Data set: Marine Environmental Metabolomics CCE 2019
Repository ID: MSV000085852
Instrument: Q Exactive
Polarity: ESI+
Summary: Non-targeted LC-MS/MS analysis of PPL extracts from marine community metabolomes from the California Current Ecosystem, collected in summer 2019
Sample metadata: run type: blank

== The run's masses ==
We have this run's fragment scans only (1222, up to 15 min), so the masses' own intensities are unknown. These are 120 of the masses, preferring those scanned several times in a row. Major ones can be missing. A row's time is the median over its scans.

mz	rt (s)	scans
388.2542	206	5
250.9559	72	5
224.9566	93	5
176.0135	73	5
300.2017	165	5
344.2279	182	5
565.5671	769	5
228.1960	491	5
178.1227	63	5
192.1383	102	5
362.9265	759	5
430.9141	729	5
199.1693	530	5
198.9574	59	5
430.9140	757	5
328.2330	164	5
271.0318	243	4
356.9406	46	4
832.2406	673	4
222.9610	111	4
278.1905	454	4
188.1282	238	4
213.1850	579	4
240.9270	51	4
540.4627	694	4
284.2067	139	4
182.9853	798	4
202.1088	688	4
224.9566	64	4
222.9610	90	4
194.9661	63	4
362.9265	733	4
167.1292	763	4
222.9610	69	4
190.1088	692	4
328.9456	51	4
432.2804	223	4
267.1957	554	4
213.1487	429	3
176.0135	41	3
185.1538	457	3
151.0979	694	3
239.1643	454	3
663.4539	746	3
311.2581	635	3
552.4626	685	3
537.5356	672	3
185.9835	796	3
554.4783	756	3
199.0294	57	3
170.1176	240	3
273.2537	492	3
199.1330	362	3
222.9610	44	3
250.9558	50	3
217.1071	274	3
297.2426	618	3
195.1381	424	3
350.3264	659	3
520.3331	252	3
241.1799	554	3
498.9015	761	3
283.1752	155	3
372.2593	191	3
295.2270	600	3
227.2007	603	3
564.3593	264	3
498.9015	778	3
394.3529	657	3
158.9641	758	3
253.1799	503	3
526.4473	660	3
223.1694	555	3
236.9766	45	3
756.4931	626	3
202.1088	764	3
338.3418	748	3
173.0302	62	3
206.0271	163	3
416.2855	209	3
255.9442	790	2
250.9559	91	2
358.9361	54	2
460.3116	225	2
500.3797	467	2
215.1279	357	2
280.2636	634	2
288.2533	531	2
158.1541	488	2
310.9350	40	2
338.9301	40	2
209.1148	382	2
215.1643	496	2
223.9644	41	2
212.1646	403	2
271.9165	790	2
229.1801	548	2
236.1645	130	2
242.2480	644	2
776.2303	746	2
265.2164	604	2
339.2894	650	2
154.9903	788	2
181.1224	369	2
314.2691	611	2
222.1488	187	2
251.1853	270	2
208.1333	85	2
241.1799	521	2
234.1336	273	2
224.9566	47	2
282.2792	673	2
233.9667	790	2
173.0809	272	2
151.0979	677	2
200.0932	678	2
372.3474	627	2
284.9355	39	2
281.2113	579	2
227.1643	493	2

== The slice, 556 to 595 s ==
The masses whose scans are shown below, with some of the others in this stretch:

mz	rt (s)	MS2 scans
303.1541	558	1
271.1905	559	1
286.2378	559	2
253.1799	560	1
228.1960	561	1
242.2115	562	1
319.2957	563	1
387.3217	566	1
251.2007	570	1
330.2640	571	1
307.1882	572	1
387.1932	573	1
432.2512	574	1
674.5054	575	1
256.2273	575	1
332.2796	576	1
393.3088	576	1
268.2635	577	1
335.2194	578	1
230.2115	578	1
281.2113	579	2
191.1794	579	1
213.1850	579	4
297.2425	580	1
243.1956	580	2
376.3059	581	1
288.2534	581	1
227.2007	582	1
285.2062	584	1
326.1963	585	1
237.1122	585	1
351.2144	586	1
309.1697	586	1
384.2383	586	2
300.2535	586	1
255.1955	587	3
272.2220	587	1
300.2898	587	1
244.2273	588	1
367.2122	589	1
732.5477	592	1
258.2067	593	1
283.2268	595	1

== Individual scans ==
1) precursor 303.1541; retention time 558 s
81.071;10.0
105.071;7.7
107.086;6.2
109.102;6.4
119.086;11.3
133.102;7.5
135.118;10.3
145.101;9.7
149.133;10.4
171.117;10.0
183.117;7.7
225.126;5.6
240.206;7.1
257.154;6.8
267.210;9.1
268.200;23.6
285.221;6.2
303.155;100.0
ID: Fragments with one fitting formula: 149.133 C11H17+, 145.101 C11H13+, 135.118 C10H15+, 133.102 C10H13+, 119.086 C9H11+, 109.102 C8H13+, 107.086 C8H11+, 105.071 C8H9+. Formula: undetermined. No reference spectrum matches.

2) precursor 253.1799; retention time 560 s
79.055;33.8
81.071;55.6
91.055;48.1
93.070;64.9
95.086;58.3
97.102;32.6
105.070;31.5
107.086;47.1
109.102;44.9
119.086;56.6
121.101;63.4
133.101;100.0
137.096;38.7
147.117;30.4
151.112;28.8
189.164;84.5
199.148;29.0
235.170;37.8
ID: The ion is C15H25O3+. (p = 1.00).
Annotated peaks: 79.055 = C6H7+ | 81.071 = C6H9+ | 91.055 = C7H7+ | 93.070 = C7H9+ | 95.086 = C7H11+ | 97.102 = C7H13+ | 105.070 = C8H9+ | 107.086 = C8H11+ | 109.102 = C8H13+ | 119.086 = C9H11+ | 121.101 = C9H13+ | 133.101 = C10H13+ | 137.096 = C9H13O+ | 147.117 = C11H15+ | 151.112 = C10H15O+ | 189.164 = C14H21+ loss of CH2O2 + H2O | 199.148 = C15H19+ loss of 3 H2O | 235.170 = C15H23O2+ loss of H2O

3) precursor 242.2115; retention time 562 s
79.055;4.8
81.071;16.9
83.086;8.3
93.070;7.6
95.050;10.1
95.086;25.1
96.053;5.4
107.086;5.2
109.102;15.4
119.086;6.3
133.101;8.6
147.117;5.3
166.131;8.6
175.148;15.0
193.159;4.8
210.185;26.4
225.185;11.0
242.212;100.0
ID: The ion is C14H28NO2+. (p = 1.00).
Annotated peaks: 79.055 = C6H7+ | 81.071 = C6H9+ | 83.086 = C6H11+ | 93.070 = C7H9+ | 95.050 = C6H7O+ | 95.086 = C7H11+ | 107.086 = C8H11+ | 109.102 = C8H13+ | 119.086 = C9H11+ | 133.101 = C10H13+ | 147.117 = C11H15+ | 175.148 = C13H19+ | 193.159 = C13H21O+ | 210.185 = C13H24NO+ loss of CH4O | 225.185 = C14H25O2+ loss of NH3 | 242.212 = C14H28NO2+ precursor

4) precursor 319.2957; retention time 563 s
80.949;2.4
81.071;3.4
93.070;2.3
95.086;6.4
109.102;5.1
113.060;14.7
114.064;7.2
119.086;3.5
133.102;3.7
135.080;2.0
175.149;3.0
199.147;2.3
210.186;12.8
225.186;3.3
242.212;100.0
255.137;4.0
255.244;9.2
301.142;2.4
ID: Fragments with one fitting formula: 113.060 C6H9O2+, 109.102 C8H13+, 95.086 C7H11+. Candidate ion formulas, none certain: C17H39N2O3+, score 0.27. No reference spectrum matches.

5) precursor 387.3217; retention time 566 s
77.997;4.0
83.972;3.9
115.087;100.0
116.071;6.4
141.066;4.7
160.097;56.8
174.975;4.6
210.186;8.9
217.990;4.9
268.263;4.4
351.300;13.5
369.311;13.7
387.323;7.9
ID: Tentatively 3-hydroxyhexadecanoyl ornithine, CCCCCCCCCCCCCC(O)CC(=O)NC(CCCN)C(=O)O or a related isomer (C21H42N2O4, [M+H]+). (p = 0.58). Likely class: Carboxylic acids and derivatives.
Annotated peaks: 115.087 = C5H11N2O+ | 116.071 = C5H10NO2+ | 141.066 = C6H9N2O2+ | 160.097 = C7H14NO3+ | 210.186 = C13H24NO+ | 387.323 = C21H43N2O4+ precursor

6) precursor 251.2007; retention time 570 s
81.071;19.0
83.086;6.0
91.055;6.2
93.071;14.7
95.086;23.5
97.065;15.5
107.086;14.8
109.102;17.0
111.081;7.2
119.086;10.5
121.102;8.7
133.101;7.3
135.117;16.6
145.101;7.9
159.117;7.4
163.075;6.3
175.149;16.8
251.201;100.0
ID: The ion is C16H27O2+. (p = 1.00).
Annotated peaks: 81.071 = C6H9+ | 83.086 = C6H11+ | 91.055 = C7H7+ | 93.071 = C7H9+ | 95.086 = C7H11+ | 97.065 = C6H9O+ | 107.086 = C8H11+ | 109.102 = C8H13+ | 111.081 = C7H11O+ | 119.086 = C9H11+ | 121.102 = C9H13+ | 133.101 = C10H13+ | 135.117 = C10H15+ | 175.149 = C13H19+ loss of C3H8O2 | 251.201 = C16H27O2+ precursor

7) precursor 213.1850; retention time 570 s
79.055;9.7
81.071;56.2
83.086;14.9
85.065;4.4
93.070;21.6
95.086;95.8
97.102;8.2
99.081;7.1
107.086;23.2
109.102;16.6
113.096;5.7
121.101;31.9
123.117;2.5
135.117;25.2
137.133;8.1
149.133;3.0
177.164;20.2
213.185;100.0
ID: Likely formula C13H24O2 ([M+H]+, ion C13H25O2+). (p = 0.90).
Annotated peaks: 79.055 = C6H7+ | 81.071 = C6H9+ | 83.086 = C6H11+ | 85.065 = C5H9O+ | 93.070 = C7H9+ | 95.086 = C7H11+ | 97.102 = C7H13+ | 99.081 = C6H11O+ | 107.086 = C8H11+ | 109.102 = C8H13+ | 113.096 = C7H13O+ | 135.117 = C10H15+ | 137.133 = C10H17+ loss of C3H8O2 | 177.164 = C13H21+ loss of 2 H2O | 213.185 = C13H25O2+ precursor

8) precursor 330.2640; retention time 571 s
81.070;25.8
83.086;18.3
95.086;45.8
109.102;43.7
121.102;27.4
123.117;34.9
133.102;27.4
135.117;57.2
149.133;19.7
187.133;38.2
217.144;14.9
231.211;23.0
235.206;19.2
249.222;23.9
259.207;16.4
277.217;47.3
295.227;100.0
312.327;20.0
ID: Likely formula C18H32O4 ([M+NH4]+, ion C18H36NO4+). (p = 0.97).
Annotated peaks: 81.070 = C6H9+ | 83.086 = C6H11+ | 95.086 = C7H11+ | 109.102 = C8H13+ | 121.102 = C9H13+ | 123.117 = C9H15+ | 133.102 = C10H13+ | 135.117 = C10H15+ | 149.133 = C11H17+ | 187.133 = C10H19O3+ | 217.144 = C11H21O4+ | 231.211 = C17H27+ | 235.206 = C16H27O+ | 249.222 = C17H29O+ | 259.207 = C18H27O+ | 277.217 = C18H29O2+ loss of 2 H2O + NH3 | 295.227 = C18H31O3+ loss of H2O + NH3

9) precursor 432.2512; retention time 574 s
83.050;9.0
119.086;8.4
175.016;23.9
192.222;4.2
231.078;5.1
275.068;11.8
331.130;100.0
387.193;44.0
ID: Ion formula probably C21H39NO6P+. This ion alone may not settle the call.

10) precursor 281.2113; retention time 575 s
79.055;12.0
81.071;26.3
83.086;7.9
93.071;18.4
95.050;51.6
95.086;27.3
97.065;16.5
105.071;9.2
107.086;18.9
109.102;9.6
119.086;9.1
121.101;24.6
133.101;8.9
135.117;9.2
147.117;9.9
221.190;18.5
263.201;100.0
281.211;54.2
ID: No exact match. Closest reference: 8-[3-oxo-2-[(E)-pent-2-enyl]cyclopenten-1-yl]octanoic acid, CCC=CCC1=C(CCCCCCCC(=O)O)CCC1=O ([M+H]+ 293.2111), shifted by -12.0000 (-C). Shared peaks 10, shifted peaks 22. So [M+H]+ of C17H28O3. Treat the relationship as a lead only.
Annotated peaks: 79.055 = C6H7+ | 81.071 = C6H9+ | 83.086 = C6H11+ | 93.071 = C7H9+ | 95.050 = C6H7O+ | 95.086 = C7H11+ | 97.065 = C6H9O+ | 105.071 = C8H9+ | 107.086 = C8H11+ | 109.102 = C8H13+ | 119.086 = C9H11+ | 121.101 = C9H13+ | 133.101 = C10H13+ | 135.117 = C10H15+ | 147.117 = C11H15+ | 263.201 = C17H27O2+ loss of H2O | 281.211 = C17H29O3+ precursor

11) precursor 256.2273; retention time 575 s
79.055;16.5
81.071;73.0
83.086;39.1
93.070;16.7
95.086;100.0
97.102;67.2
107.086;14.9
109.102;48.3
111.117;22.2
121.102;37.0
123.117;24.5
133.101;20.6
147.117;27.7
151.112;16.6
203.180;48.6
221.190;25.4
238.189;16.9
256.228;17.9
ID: The ion is C15H30NO2+. (p = 0.99).
Annotated peaks: 79.055 = C6H7+ | 81.071 = C6H9+ | 83.086 = C6H11+ | 93.070 = C7H9+ | 95.086 = C7H11+ | 97.102 = C7H13+ | 107.086 = C8H11+ | 109.102 = C8H13+ | 111.117 = C8H15+ | 121.102 = C9H13+ | 123.117 = C9H15+ | 133.101 = C10H13+ | 203.180 = C15H23+ loss of 2 H2O + NH3 | 221.190 = C15H25O+ loss of H2O + NH3 | 256.228 = C15H30NO2+ precursor

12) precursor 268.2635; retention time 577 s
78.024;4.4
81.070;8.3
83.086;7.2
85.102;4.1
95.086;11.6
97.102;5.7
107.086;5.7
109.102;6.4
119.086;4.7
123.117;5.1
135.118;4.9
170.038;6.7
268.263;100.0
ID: Ion formula probably C17H34NO+. (p = 0.81).
Annotated peaks: 81.070 = C6H9+ | 83.086 = C6H11+ | 85.102 = C6H13+ | 95.086 = C7H11+ | 97.102 = C7H13+ | 107.086 = C8H11+ | 109.102 = C8H13+ | 119.086 = C9H11+ | 123.117 = C9H15+ | 135.118 = C10H15+ | 268.263 = C17H34NO+ precursor

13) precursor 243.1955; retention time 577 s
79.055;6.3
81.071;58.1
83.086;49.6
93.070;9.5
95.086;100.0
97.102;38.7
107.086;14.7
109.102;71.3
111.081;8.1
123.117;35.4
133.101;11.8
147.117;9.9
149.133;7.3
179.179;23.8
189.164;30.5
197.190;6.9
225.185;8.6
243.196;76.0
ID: Level 3: related to the [M+H-H2O]+ ion of Brassylic acid, O=C(O)CCCCCCCCCCCC(=O)O, with +CH4 (+16.0313 Da). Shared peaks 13, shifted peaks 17. That gives C14H27O3+. The link is tentative.
Annotated peaks: 79.055 = C6H7+ | 81.071 = C6H9+ | 83.086 = C6H11+ | 93.070 = C7H9+ | 95.086 = C7H11+ | 97.102 = C7H13+ | 107.086 = C8H11+ | 109.102 = C8H13+ | 111.081 = C7H11O+ | 123.117 = C9H15+ | 133.101 = C10H13+ | 147.117 = C11H15+ | 149.133 = C11H17+ | 179.179 = C13H23+ loss of CH2O2 + H2O | 189.164 = C14H21+ loss of 3 H2O | 197.190 = C13H25O+ loss of CH2O2 | 225.185 = C14H25O2+ loss of H2O | 243.196 = C14H27O3+ precursor

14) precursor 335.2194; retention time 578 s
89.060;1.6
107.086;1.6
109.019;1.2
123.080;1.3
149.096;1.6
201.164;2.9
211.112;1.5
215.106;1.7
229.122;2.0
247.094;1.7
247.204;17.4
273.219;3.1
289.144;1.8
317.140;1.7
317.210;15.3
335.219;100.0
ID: Likely formula C18H32O4 ([M+Na]+, ion C18H32NaO4+). (p = 0.93).
Annotated peaks: 107.086 = C8H11+ | 123.080 = C8H11O+ | 149.096 = C10H13O+ | 201.164 = C15H21+ | 247.204 = C15H28NaO+ loss of C3H4O3 | 273.219 = C17H30NaO+ loss of CH2O3 | 317.210 = C18H30NaO3+ loss of H2O | 335.219 = C18H32NaO4+ precursor

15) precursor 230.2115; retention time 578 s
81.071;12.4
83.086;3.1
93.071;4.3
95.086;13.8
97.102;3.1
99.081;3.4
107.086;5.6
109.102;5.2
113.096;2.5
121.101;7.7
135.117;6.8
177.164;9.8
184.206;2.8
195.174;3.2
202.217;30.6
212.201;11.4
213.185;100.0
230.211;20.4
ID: Elutes with scan 7, and the two masses fit one molecule, C13H24O2, as [M+H]+ there and [M+NH4]+ here. The ion is then C13H28NO2+.
Annotated peaks: 81.071 = C6H9+ | 93.071 = C7H9+ | 95.086 = C7H11+ | 107.086 = C8H11+ | 109.102 = C8H13+ | 121.101 = C9H13+ | 135.117 = C10H15+ | 177.164 = C13H21+ loss of 2 H2O + NH3 | 202.217 = C12H28NO+ loss of CO | 212.201 = C13H26NO+ loss of H2O | 213.185 = C13H25O2+ loss of NH3 | 230.211 = C13H28NO2+ precursor

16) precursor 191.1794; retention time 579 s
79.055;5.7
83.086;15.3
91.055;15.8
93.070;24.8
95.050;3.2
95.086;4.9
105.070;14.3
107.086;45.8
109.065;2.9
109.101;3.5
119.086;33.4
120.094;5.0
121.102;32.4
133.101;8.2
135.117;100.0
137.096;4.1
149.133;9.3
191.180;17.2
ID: The ion is C14H23+. May be an in-source fragment. (p = 1.00).
Annotated peaks: 79.055 = C6H7+ | 83.086 = C6H11+ | 91.055 = C7H7+ | 93.070 = C7H9+ loss of C7H14 | 95.086 = C7H11+ loss of C7H12 | 105.070 = C8H9+ loss of C6H14 | 107.086 = C8H11+ loss of C6H12 | 119.086 = C9H11+ loss of C5H12 | 121.102 = C9H13+ loss of C5H10 | 133.101 = C10H13+ loss of C4H10 | 135.117 = C10H15+ loss of C4H8 | 149.133 = C11H17+ loss of C3H6 | 191.180 = C14H23+ precursor

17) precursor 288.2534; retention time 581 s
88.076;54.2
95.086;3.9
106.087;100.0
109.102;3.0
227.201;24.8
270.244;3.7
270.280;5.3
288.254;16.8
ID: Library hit: Lauryl diethanolamide; C16H33NO3; [M+H]+; CCCCCCCCCCCC(=O)N(CCO)CCO. Chain, branch and double-bond positions are not determined.
Annotated peaks: 88.076 = C4H10NO+ | 95.086 = C7H11+ | 106.087 = C4H12NO2+ | 109.102 = C8H13+ | 227.201 = C14H27O2+ loss of C2H7NO | 270.244 = C16H32NO2+ loss of H2O | 288.254 = C16H34NO3+ precursor

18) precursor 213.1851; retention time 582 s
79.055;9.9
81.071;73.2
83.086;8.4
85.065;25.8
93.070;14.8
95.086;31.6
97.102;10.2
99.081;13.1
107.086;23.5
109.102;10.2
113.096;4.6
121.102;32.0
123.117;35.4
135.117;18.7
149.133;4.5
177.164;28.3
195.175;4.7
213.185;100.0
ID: The ion is C13H25O2+. (p = 1.00).
Annotated peaks: 79.055 = C6H7+ | 81.071 = C6H9+ | 83.086 = C6H11+ | 85.065 = C5H9O+ | 93.070 = C7H9+ | 95.086 = C7H11+ | 97.102 = C7H13+ | 99.081 = C6H11O+ | 107.086 = C8H11+ | 109.102 = C8H13+ | 113.096 = C7H13O+ | 123.117 = C9H15+ loss of C4H10O2 | 135.117 = C10H15+ | 149.133 = C11H17+ | 177.164 = C13H21+ loss of 2 H2O | 195.175 = C13H23O+ loss of H2O | 213.185 = C13H25O2+ precursor

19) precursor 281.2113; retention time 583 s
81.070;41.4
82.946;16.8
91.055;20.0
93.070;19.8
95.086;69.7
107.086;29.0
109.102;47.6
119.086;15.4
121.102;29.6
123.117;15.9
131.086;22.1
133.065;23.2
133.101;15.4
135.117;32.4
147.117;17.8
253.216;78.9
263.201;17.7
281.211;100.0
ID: The ion is C17H29O3+. (p = 1.00).
Annotated peaks: 81.070 = C6H9+ | 91.055 = C7H7+ | 93.070 = C7H9+ | 95.086 = C7H11+ | 107.086 = C8H11+ | 109.102 = C8H13+ | 119.086 = C9H11+ | 121.102 = C9H13+ | 123.117 = C9H15+ | 131.086 = C10H11+ | 133.065 = C9H9O+ | 133.101 = C10H13+ | 135.117 = C10H15+ | 147.117 = C11H15+ | 253.216 = C16H29O2+ loss of CO | 263.201 = C17H27O2+ loss of H2O | 281.211 = C17H29O3+ precursor

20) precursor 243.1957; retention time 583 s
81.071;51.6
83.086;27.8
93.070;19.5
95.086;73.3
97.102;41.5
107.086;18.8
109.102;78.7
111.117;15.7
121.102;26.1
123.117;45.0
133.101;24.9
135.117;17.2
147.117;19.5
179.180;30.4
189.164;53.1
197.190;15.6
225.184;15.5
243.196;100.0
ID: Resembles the [M+H-H2O]+ spectrum of Brassylic acid (O=C(O)CCCCCCCCCCCC(=O)O, m/z 227.1642); the precursor differs by +CH4. (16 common, 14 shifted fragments) Ion formula C14H27O3+. The link is tentative.
Annotated peaks: 81.071 = C6H9+ | 83.086 = C6H11+ | 93.070 = C7H9+ | 95.086 = C7H11+ | 97.102 = C7H13+ | 107.086 = C8H11+ | 109.102 = C8H13+ | 111.117 = C8H15+ | 121.102 = C9H13+ | 123.117 = C9H15+ | 133.101 = C10H13+ | 147.117 = C11H15+ | 179.180 = C13H23+ loss of CH2O2 + H2O | 189.164 = C14H21+ loss of 3 H2O | 197.190 = C13H25O+ loss of CH2O2 | 243.196 = C14H27O3+ precursor

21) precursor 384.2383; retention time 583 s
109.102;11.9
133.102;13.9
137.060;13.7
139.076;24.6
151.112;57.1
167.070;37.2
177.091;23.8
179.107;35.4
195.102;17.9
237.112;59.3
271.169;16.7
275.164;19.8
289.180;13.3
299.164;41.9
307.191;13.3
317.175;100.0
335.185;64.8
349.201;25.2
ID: Likely formula C20H30O6 ([M+NH4]+, ion C20H34NO6+). (p = 1.00).
Annotated peaks: 109.102 = C8H13+ | 133.102 = C10H13+ | 137.060 = C8H9O2+ | 139.076 = C8H11O2+ | 151.112 = C10H15O+ | 167.070 = C9H11O3+ | 177.091 = C11H13O2+ | 179.107 = C11H15O2+ | 195.102 = C11H15O3+ | 237.112 = C13H17O4+ | 271.169 = C18H23O2+ | 299.164 = C19H23O3+ | 307.191 = C18H27O4+ loss of C2H7NO2 | 317.175 = C19H25O4+ | 349.201 = C20H29O5+ loss of H2O + NH3

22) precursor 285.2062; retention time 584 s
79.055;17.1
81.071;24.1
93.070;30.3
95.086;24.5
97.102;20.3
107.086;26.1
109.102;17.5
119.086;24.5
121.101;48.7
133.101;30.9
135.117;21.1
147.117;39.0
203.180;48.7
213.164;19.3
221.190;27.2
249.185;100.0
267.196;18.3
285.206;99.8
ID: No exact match. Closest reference: FA 18:2;O3 ([M+H-H2O]+ 311.2217), shifted by -26.0157 (-C2H2). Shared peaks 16, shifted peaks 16. That gives C16H29O4+. The link is tentative.
Annotated peaks: 79.055 = C6H7+ | 81.071 = C6H9+ | 93.070 = C7H9+ | 95.086 = C7H11+ | 97.102 = C7H13+ | 107.086 = C8H11+ | 109.102 = C8H13+ | 119.086 = C9H11+ | 121.101 = C9H13+ | 133.101 = C10H13+ | 135.117 = C10H15+ | 147.117 = C11H15+ | 203.180 = C15H23+ | 213.164 = C16H21+ | 249.185 = C16H25O2+ loss of 2 H2O | 267.196 = C16H27O3+ loss of H2O | 285.206 = C16H29O4+ precursor

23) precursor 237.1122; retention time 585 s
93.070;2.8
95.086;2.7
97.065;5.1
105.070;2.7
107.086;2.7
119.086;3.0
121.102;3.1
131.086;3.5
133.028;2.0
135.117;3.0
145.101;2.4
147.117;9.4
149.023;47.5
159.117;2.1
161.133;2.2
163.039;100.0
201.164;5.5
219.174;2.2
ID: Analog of Dibutyl phthalate (CCCCOC(=O)c1ccccc1C(=O)OCCCC); mass difference -42.0470, -C3H6. (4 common, 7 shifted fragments) That gives C13H16O4 ([M+H]+). The scaffold is a hypothesis.
Annotated peaks: 93.070 = C7H9+ | 95.086 = C7H11+ | 97.065 = C6H9O+ | 105.070 = C8H9+ | 119.086 = C9H11+ | 121.102 = C9H13+ | 135.117 = C10H15+ | 147.117 = C11H15+ loss of C2H2O4 | 149.023 = C8H5O3+ loss of C5H12O | 163.039 = C9H7O3+ loss of C4H10O

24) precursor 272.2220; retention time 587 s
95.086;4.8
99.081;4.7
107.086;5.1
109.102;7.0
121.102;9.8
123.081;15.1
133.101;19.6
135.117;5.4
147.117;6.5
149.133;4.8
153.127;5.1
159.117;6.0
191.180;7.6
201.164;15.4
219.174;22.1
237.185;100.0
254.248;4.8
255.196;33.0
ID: Likely formula C15H26O3 ([M+NH4]+, ion C15H30NO3+). (p = 0.96).
Annotated peaks: 95.086 = C7H11+ | 99.081 = C6H11O+ | 107.086 = C8H11+ | 109.102 = C8H13+ | 121.102 = C9H13+ | 123.081 = C8H11O+ | 133.101 = C10H13+ | 135.117 = C10H15+ | 147.117 = C11H15+ | 149.133 = C11H17+ | 153.127 = C10H17O+ | 159.117 = C12H15+ | 191.180 = C14H23+ | 201.164 = C15H21+ | 219.174 = C15H23O+ loss of 2 H2O + NH3 | 237.185 = C15H25O2+ loss of H2O + NH3 | 255.196 = C15H27O3+ loss of NH3

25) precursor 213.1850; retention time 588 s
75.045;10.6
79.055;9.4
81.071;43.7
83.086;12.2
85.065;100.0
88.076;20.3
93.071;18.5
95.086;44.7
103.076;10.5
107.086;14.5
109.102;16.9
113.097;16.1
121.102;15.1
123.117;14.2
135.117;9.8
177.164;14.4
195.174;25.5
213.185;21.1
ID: The ion is C13H25O2+. (p = 1.00).
Annotated peaks: 75.045 = C3H7O2+ | 79.055 = C6H7+ | 81.071 = C6H9+ | 83.086 = C6H11+ | 85.065 = C5H9O+ | 93.071 = C7H9+ | 95.086 = C7H11+ | 103.076 = C5H11O2+ | 107.086 = C8H11+ | 109.102 = C8H13+ | 113.097 = C7H13O+ | 123.117 = C9H15+ loss of C4H10O2 | 135.117 = C10H15+ | 177.164 = C13H21+ loss of 2 H2O | 195.174 = C13H23O+ loss of H2O | 213.185 = C13H25O2+ precursor

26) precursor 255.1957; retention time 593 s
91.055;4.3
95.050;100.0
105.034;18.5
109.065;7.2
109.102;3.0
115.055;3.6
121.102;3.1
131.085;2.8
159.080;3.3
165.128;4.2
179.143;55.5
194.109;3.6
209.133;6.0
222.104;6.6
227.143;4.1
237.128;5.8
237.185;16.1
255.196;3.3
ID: Comes out with scan 24, and the two masses fit one molecule, C15H26O3, as [M+NH4]+ there and [M+H]+ here. The ion is then C15H27O3+.
Annotated peaks: 91.055 = C7H7+ | 95.050 = C6H7O+ | 105.034 = C7H5O+ | 109.065 = C7H9O+ | 165.128 = C11H17O+ loss of C4H10O2 | 179.143 = C12H19O+ loss of C3H8O2 | 237.185 = C15H25O2+ loss of H2O | 255.196 = C15H27O3+ precursor

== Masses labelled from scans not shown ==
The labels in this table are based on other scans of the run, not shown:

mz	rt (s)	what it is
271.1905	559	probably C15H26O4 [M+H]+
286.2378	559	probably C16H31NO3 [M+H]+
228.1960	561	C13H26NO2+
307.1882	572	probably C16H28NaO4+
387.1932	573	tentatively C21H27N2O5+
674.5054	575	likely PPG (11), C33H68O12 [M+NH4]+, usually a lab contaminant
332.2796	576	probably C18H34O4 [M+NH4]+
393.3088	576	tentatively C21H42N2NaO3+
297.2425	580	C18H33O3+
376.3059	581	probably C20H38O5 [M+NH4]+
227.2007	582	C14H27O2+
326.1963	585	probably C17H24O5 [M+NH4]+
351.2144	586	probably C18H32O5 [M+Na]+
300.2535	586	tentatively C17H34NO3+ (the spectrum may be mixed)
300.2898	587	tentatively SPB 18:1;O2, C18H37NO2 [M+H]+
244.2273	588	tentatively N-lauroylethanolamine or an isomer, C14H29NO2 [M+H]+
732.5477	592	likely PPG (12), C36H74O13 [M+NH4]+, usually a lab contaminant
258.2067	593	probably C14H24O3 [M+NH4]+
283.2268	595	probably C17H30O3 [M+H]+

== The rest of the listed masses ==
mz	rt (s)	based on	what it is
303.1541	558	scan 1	unassigned
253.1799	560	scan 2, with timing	probably [M+H-H2O]+ of the molecule that gives 271.1905 (C15H26O4)
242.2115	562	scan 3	C14H28NO2+
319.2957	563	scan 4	unassigned
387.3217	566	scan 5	tentatively 3-hydroxyhexadecanoyl ornithine or an isomer, C21H42N2O4 [M+H]+
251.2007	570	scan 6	C16H27O2+
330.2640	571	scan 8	probably C18H32O4 [M+NH4]+
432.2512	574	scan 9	tentatively C21H39NO6P+
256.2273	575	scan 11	C15H30NO2+
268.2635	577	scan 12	tentatively C17H34NO+
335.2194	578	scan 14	probably C18H32O4 [M+Na]+
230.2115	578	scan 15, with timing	probably [M+NH4]+ of the molecule that gives 213.1850 (C13H24O2)
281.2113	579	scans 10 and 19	probably C17H28O3 [M+H]+
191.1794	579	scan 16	C14H23+
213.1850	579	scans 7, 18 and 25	probably C13H24O2 [M+H]+
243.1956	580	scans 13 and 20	C14H27O3+
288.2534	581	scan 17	putatively Lauryl diethanolamide or an isomer, C16H33NO3 [M+H]+, usually a lab contaminant
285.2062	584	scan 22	C16H29O4+
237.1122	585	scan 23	probably C13H16O4 [M+H]+
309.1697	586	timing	probably [M+H]+ of the molecule that gives 326.1963 (C17H24O5)
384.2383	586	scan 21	probably C20H30O6 [M+NH4]+
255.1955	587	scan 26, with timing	probably [M+H]+ of the molecule that gives 272.2220 (C15H26O3)
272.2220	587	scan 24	probably C15H26O3 [M+NH4]+
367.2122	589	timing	probably [M+H]+ of the molecule that gives 384.2383 (C20H30O6)

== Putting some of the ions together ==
- At 559 s, 2 masses probably come from one molecule, C15H26O4: 271.1905 [M+H]+ and 253.1799 [M+H-H2O]+.
- At 579 s, 2 masses probably come from one molecule, C13H24O2: 213.1850 [M+H]+ and 230.2115 [M+NH4]+.
- At 585 s, 2 masses probably come from one molecule, C17H24O5: 326.1963 [M+NH4]+ and 309.1697 [M+H]+.
- At 586 s, 2 masses probably come from one molecule, C20H30O6: 384.2383 [M+NH4]+ and 367.2122 [M+H]+.
- At 587 s, 2 masses probably come from one molecule, C15H26O3: 272.2220 [M+NH4]+ and 255.1955 [M+H]+.